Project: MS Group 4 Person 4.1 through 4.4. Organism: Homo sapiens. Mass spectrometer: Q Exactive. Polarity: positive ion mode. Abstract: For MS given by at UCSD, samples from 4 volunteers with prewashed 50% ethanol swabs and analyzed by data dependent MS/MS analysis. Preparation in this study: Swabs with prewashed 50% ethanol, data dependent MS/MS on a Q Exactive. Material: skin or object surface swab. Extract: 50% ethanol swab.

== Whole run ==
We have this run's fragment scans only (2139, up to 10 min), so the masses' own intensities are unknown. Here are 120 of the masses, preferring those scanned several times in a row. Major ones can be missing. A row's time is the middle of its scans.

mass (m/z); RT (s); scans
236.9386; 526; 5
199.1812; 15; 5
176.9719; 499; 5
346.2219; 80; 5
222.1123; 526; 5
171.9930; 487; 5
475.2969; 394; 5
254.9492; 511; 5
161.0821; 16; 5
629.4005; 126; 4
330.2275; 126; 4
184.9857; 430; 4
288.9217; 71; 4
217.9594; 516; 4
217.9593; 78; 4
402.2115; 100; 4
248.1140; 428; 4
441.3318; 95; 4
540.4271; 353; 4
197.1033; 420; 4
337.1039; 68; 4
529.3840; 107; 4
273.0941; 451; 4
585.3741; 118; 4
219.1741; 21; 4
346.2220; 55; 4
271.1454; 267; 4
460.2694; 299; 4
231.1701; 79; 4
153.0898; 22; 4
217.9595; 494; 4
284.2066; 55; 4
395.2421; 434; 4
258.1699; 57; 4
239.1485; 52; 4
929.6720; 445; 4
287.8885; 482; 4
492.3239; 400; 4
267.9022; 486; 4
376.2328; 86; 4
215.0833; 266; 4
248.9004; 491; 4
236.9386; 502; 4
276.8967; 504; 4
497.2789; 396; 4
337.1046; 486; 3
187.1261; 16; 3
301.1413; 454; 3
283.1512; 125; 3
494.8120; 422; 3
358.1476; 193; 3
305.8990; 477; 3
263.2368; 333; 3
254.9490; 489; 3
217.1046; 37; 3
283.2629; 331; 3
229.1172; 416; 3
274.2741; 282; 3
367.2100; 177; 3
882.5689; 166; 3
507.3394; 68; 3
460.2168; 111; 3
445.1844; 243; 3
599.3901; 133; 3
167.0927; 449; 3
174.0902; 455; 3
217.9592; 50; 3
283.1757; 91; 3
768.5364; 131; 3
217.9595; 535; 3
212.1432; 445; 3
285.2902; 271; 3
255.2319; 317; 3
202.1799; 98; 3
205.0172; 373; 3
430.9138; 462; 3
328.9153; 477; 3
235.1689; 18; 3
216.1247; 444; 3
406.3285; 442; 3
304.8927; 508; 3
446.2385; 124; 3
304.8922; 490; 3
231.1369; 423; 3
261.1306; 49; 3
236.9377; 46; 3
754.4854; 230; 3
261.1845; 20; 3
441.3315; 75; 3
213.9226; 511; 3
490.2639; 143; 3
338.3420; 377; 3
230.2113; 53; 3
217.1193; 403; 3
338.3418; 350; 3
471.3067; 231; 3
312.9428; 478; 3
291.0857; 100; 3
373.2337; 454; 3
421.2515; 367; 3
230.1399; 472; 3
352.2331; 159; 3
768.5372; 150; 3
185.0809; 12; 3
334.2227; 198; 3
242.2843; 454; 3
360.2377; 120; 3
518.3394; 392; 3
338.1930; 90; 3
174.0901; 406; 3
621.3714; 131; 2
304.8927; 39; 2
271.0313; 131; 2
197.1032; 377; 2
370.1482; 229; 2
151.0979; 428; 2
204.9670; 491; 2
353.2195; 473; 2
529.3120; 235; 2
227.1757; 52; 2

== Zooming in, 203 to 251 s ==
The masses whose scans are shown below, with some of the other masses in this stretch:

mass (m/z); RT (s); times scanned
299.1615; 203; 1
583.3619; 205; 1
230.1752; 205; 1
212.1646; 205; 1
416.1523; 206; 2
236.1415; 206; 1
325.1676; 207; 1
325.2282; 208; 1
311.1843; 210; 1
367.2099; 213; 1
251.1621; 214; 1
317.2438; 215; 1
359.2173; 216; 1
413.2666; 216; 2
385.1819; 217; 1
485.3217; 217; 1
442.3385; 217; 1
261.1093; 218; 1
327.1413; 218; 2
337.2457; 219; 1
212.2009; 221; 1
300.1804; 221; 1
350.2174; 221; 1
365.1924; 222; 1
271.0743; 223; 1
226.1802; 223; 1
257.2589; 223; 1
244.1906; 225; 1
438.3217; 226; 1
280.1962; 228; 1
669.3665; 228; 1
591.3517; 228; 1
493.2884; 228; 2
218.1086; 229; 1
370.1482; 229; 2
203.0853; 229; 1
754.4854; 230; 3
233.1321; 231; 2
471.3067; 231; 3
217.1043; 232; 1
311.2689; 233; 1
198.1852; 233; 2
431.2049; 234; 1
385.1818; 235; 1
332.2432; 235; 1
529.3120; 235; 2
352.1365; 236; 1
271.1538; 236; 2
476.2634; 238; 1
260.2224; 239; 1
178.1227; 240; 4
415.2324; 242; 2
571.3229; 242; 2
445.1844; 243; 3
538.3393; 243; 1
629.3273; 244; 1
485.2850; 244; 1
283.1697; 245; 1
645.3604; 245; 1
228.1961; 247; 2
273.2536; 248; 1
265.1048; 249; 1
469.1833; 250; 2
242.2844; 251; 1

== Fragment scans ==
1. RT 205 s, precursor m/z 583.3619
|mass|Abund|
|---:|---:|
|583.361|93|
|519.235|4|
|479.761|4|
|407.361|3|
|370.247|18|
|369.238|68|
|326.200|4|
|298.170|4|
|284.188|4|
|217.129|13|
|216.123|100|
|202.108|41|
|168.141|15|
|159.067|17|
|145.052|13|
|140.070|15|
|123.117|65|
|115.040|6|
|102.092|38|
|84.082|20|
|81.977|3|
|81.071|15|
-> Small ions: 159.067 C8H7N4+, 145.052 C7H5N4+, 102.092 C5H12NO+.

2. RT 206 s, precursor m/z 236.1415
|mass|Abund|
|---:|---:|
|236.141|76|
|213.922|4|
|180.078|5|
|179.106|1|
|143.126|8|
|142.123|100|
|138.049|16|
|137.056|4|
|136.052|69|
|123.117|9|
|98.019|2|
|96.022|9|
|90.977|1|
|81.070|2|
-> Small ions: 142.123 C8H16NO+.

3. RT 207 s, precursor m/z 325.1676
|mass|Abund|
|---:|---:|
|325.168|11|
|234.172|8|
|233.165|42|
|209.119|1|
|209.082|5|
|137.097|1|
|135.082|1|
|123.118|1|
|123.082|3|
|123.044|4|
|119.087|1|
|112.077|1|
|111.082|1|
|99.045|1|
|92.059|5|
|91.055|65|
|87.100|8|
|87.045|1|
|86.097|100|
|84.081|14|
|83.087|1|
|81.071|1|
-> Formula candidates: C17H26ClN2O2+, score 0.46. Small ions: 91.055 C7H7+, 86.097 C5H12N+, 84.081 C5H10N+. Often a marker: 91.055 (benzyl or tropylium), 86.097 (leucine or isoleucine immonium); isomers are possible.

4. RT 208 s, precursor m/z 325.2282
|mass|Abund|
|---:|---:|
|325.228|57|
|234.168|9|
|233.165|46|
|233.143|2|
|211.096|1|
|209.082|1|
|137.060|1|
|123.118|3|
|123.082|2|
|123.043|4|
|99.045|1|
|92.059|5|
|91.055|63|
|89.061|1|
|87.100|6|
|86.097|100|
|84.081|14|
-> [M]+ of C21H29N2O, probably Denatonium, CC[N+](CC)(CC(=O)Nc1c(C)cccc1C)Cc1ccccc1.
Possible structures for C21H29N2O [M]+ (probability): Denatonium, CC[N+](CC)(CC(=O)Nc1c(C)cccc1C)Cc1ccccc1 0.90 | something else 0.10
Assigned peaks: 325.228 precursor | 233.165 C14H21N2O+ (loss of C7H8) | 91.055 C7H7+ benzyl/tropylium | 86.097 C5H12N+ | 84.081 C5H10N+

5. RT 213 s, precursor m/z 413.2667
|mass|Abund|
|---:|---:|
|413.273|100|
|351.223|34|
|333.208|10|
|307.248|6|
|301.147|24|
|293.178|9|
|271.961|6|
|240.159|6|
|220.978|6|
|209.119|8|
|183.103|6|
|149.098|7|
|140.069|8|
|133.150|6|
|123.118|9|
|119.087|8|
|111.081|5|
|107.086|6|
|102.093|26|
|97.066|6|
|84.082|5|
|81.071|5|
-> Small ions: 111.081 C7H11O+, 107.086 C8H11+.

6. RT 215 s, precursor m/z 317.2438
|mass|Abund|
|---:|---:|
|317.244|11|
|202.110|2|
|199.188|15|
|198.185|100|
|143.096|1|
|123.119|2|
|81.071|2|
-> Formula candidates: C16H33N2O4+, score 0.23.

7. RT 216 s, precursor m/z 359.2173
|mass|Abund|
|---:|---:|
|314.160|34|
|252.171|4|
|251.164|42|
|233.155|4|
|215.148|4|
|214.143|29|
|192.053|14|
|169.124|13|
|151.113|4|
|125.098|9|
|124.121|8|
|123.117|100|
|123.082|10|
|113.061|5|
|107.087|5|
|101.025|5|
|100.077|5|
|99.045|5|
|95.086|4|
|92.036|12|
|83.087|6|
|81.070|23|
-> Ion C17H31N2O6+, likely [M+NH4]+ of C17H27NO6; structure open.
Assigned peaks: 314.160 C15H24NO6+ (loss of C2H7N) | 251.164 C15H23O3+ | 233.155 C15H21O2+ | 214.143 C11H20NO3+ | 192.053 C9H8N2O3+• | 151.113 C10H15O+ | 107.087 C8H11+ | 99.045 C5H7O2+ | 95.086 C7H11+ | 83.087 C6H11+ | 81.070 C6H9+

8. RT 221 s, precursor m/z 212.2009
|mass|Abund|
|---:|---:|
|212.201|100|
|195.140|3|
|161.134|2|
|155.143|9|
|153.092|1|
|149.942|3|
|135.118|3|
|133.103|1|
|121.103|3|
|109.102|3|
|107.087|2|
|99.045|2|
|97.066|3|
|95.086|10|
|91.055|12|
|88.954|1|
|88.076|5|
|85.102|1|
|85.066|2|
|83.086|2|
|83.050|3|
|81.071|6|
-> Ion C13H26NO+, likely [M+H]+ of C13H25NO; structure open.
Assigned peaks: 212.201 precursor | 155.143 C10H19O+ (loss of C3H7N) | 135.118 C10H15+ | 107.087 C8H11+ | 95.086 C7H11+ | 91.055 C7H7+ | 88.076 C4H10NO+ | 85.102 C6H13+ | 85.066 C5H9O+ | 83.086 C6H11+ | 83.050 C5H7O+ | 81.071 C6H9+

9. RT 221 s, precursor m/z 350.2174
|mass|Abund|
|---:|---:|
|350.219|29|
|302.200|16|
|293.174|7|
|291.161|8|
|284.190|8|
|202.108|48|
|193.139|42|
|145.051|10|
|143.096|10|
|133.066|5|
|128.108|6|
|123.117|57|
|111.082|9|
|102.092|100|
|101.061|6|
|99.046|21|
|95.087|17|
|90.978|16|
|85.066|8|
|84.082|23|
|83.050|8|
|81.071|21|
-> Small ions: 102.092 C5H12NO+.

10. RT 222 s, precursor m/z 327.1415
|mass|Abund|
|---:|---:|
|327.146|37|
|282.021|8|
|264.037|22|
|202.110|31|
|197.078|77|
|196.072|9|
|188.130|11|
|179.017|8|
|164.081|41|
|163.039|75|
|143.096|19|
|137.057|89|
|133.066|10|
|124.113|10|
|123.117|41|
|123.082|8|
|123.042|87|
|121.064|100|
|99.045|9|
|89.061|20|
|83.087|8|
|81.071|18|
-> Tentative composition C14H24NaO7+. The call may need more than this one scan.
Assigned peaks: 327.146 precursor | 197.078 C8H14NaO4+ | 163.039 C9H7O3+ | 137.057 C6H10NaO2+ | 133.066 C9H9O+ | 123.082 C8H11O+ | 123.042 C5H8NaO2+ | 99.045 C5H7O2+ | 89.061 C4H9O2+ | 81.071 C6H9+

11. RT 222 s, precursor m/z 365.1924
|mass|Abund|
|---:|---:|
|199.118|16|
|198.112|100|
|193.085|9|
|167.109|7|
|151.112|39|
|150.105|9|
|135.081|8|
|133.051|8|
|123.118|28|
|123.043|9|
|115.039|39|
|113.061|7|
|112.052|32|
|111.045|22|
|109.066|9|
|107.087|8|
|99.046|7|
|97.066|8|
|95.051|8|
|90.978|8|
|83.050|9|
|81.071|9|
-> Small ions: 151.112 C10H15O+, 133.051 C6H5N4+, 115.039 C5H7O3+.

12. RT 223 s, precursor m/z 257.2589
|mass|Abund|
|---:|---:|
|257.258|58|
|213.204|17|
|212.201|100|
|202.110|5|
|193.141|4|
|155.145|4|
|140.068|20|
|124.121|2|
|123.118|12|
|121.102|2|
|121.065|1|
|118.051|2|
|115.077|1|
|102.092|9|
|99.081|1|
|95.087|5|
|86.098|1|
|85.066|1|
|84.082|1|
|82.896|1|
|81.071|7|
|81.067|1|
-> Formula candidates: C15H33N2O+, score 0.14. Neutral losses: C2H7N to 212.201. Small ions: 102.092 C5H12NO+.

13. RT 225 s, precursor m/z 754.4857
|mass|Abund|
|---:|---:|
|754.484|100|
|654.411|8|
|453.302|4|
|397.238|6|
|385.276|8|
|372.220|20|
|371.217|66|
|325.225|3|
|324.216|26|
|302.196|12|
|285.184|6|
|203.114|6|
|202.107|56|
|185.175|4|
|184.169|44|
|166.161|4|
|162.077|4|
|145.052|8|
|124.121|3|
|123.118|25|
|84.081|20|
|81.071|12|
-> Small ions: 145.052 C7H5N4+, 84.081 C5H10N+, 81.071 C6H9+. Often a marker: 84.081 (lysine or pipecolate immonium); isomers are possible.

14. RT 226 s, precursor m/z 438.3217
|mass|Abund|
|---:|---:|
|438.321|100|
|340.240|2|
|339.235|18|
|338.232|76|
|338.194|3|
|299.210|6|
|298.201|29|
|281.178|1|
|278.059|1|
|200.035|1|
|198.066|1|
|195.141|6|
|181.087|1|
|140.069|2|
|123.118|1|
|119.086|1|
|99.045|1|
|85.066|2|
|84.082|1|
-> Formula candidates: C25H44NO5+, score 0.68. Under C25H44NO5+: assigned product ions: 338.232 C19H32NO4+, 298.201 C16H28NO4+.

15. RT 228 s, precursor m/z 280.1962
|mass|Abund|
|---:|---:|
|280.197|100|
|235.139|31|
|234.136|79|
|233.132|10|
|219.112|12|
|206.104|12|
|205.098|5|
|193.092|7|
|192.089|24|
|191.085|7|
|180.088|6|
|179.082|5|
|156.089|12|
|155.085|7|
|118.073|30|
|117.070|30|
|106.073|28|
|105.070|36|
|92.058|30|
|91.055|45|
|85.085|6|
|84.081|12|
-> No annotation.

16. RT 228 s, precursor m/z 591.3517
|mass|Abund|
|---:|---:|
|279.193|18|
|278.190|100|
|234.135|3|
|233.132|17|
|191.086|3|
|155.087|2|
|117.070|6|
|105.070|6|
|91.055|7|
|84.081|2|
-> Small ions: 117.070 C9H9+, 105.070 C8H9+, 91.055 C7H7+.

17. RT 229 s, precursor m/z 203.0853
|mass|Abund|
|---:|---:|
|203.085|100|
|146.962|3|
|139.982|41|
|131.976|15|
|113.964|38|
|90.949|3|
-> Reads as inorganic or metal-containing ion.

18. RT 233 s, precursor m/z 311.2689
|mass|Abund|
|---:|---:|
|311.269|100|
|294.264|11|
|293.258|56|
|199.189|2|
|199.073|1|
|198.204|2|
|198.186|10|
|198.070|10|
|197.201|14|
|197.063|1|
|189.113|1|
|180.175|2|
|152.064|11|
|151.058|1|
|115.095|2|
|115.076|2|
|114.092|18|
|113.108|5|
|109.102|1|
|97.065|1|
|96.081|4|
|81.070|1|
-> Ion formula C18H35N2O2+; adduct and structure open.

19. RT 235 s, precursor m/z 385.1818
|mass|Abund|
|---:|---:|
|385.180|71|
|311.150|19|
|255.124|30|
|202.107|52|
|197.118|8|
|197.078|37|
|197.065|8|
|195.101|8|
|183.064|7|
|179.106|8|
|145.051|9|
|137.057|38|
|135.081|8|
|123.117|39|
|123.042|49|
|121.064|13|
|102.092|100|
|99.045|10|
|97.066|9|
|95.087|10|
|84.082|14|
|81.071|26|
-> Small ions: 145.051 C7H5N4+, 135.081 C9H11O+, 102.092 C5H12NO+, 84.082 C5H10N+.

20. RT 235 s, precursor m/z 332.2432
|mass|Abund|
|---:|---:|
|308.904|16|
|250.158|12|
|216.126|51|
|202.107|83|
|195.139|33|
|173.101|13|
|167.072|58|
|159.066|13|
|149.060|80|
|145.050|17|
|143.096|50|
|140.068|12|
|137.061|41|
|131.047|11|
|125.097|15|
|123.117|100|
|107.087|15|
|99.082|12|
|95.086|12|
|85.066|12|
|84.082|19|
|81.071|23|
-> Formula candidates: C17H34NO5+, score 0.22.

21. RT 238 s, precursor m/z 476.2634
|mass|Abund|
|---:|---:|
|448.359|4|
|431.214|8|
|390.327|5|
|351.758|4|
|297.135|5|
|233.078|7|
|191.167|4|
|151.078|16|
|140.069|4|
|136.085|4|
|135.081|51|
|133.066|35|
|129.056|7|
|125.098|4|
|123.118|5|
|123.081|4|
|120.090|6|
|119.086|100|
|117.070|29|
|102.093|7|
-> Small ions: 135.081 C9H11O+, 119.086 C9H11+, 117.070 C9H9+.

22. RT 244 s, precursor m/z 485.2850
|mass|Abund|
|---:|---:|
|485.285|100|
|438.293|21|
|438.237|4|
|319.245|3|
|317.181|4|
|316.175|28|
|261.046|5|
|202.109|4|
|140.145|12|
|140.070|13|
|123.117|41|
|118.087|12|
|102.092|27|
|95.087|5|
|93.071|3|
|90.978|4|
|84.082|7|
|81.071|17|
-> Small ions: 102.092 C5H12NO+.

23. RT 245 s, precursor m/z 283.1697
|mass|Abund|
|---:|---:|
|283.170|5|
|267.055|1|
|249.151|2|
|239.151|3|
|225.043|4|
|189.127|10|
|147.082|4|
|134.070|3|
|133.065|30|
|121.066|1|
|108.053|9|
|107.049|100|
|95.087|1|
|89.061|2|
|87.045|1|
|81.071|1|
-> Formula candidates: C19H23O2+, score 0.87. The first would be C19H22O2 as [M+H]+. Under C19H23O2+: fragments: 189.127 C13H17O+, 133.065 C9H9O+, 107.049 C7H7O+.

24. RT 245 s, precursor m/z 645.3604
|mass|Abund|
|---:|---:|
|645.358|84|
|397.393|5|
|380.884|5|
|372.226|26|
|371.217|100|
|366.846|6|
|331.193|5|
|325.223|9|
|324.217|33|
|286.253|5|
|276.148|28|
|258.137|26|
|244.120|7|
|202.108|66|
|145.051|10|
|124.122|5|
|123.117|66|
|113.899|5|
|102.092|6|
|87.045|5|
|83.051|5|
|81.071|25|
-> Small ions: 145.051 C7H5N4+.

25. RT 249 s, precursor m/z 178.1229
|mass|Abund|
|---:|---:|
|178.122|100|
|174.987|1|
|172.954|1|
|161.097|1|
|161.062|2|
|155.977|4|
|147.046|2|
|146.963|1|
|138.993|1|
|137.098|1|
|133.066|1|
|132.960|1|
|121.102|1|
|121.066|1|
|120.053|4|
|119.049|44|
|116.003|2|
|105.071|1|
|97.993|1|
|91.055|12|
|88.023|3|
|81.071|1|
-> Ion formula C11H16NO+; adduct and structure open.
Assigned peaks: 178.122 precursor | 119.049 C8H7O+ (loss of C3H9N) | 91.055 C7H7+ (loss of C4H9NO)

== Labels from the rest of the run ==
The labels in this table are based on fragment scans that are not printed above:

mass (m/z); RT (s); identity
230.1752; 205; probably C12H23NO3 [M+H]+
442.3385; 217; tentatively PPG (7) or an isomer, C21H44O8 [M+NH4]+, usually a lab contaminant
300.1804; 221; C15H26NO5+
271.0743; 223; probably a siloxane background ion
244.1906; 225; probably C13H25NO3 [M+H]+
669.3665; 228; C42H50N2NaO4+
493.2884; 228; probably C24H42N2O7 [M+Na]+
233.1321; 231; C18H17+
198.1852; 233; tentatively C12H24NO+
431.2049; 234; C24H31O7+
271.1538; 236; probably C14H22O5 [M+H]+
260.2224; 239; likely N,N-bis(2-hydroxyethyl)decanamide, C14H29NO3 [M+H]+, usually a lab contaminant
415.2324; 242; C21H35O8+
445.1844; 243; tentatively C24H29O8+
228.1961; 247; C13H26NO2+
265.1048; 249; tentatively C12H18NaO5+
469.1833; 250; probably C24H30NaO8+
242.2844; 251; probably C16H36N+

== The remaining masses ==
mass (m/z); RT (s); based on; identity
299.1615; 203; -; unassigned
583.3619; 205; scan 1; unassigned
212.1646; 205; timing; probably [M+H-H2O]+ of the molecule that gives 230.1752 (C12H23NO3)
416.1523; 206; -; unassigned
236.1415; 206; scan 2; unassigned
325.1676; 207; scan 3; unassigned
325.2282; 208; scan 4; likely Denatonium, C21H29N2O [M]+, usually a lab contaminant
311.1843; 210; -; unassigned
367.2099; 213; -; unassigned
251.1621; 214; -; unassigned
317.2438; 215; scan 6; unassigned
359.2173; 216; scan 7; probably C17H27NO6 [M+NH4]+
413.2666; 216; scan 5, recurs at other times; unassigned (perhaps background, or a peak's tail)
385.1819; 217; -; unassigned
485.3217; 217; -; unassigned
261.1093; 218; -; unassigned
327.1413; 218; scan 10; tentatively C14H24NaO7+
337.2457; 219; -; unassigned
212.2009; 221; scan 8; probably C13H25NO [M+H]+
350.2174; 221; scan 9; unassigned
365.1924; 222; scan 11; unassigned
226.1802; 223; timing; probably [M+H-H2O]+ of the molecule that gives 244.1906 (C13H25NO3)
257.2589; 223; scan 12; unassigned
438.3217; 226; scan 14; unassigned
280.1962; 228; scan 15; unassigned
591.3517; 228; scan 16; unassigned
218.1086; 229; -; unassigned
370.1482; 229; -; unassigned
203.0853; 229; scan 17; probably an inorganic or metal-containing ion
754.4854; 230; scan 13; unassigned
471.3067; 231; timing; probably [M+H]+ of the molecule that gives 493.2884 (C24H42N2O7)
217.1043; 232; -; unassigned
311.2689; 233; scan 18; probably C18H35N2O2+
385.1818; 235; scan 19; unassigned
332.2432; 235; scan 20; unassigned
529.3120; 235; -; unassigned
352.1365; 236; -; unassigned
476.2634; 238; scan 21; unassigned
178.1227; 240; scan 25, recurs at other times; C11H16NO+ (perhaps background, or a peak's tail)
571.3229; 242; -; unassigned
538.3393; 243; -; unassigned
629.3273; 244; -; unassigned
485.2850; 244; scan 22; unassigned
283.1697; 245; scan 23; unassigned
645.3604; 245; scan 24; unassigned
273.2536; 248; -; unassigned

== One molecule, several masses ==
- At 205 s, 2 masses probably come from one molecule, C12H23NO3: 230.1752 [M+H]+ and 212.1646 [M+H-H2O]+.
- At 225 s, 2 masses probably come from one molecule, C13H25NO3: 244.1906 [M+H]+ and 226.1802 [M+H-H2O]+.
- At 228 s, 2 masses probably come from one molecule, C24H42N2O7: 493.2884 [M+Na]+ and 471.3067 [M+H]+.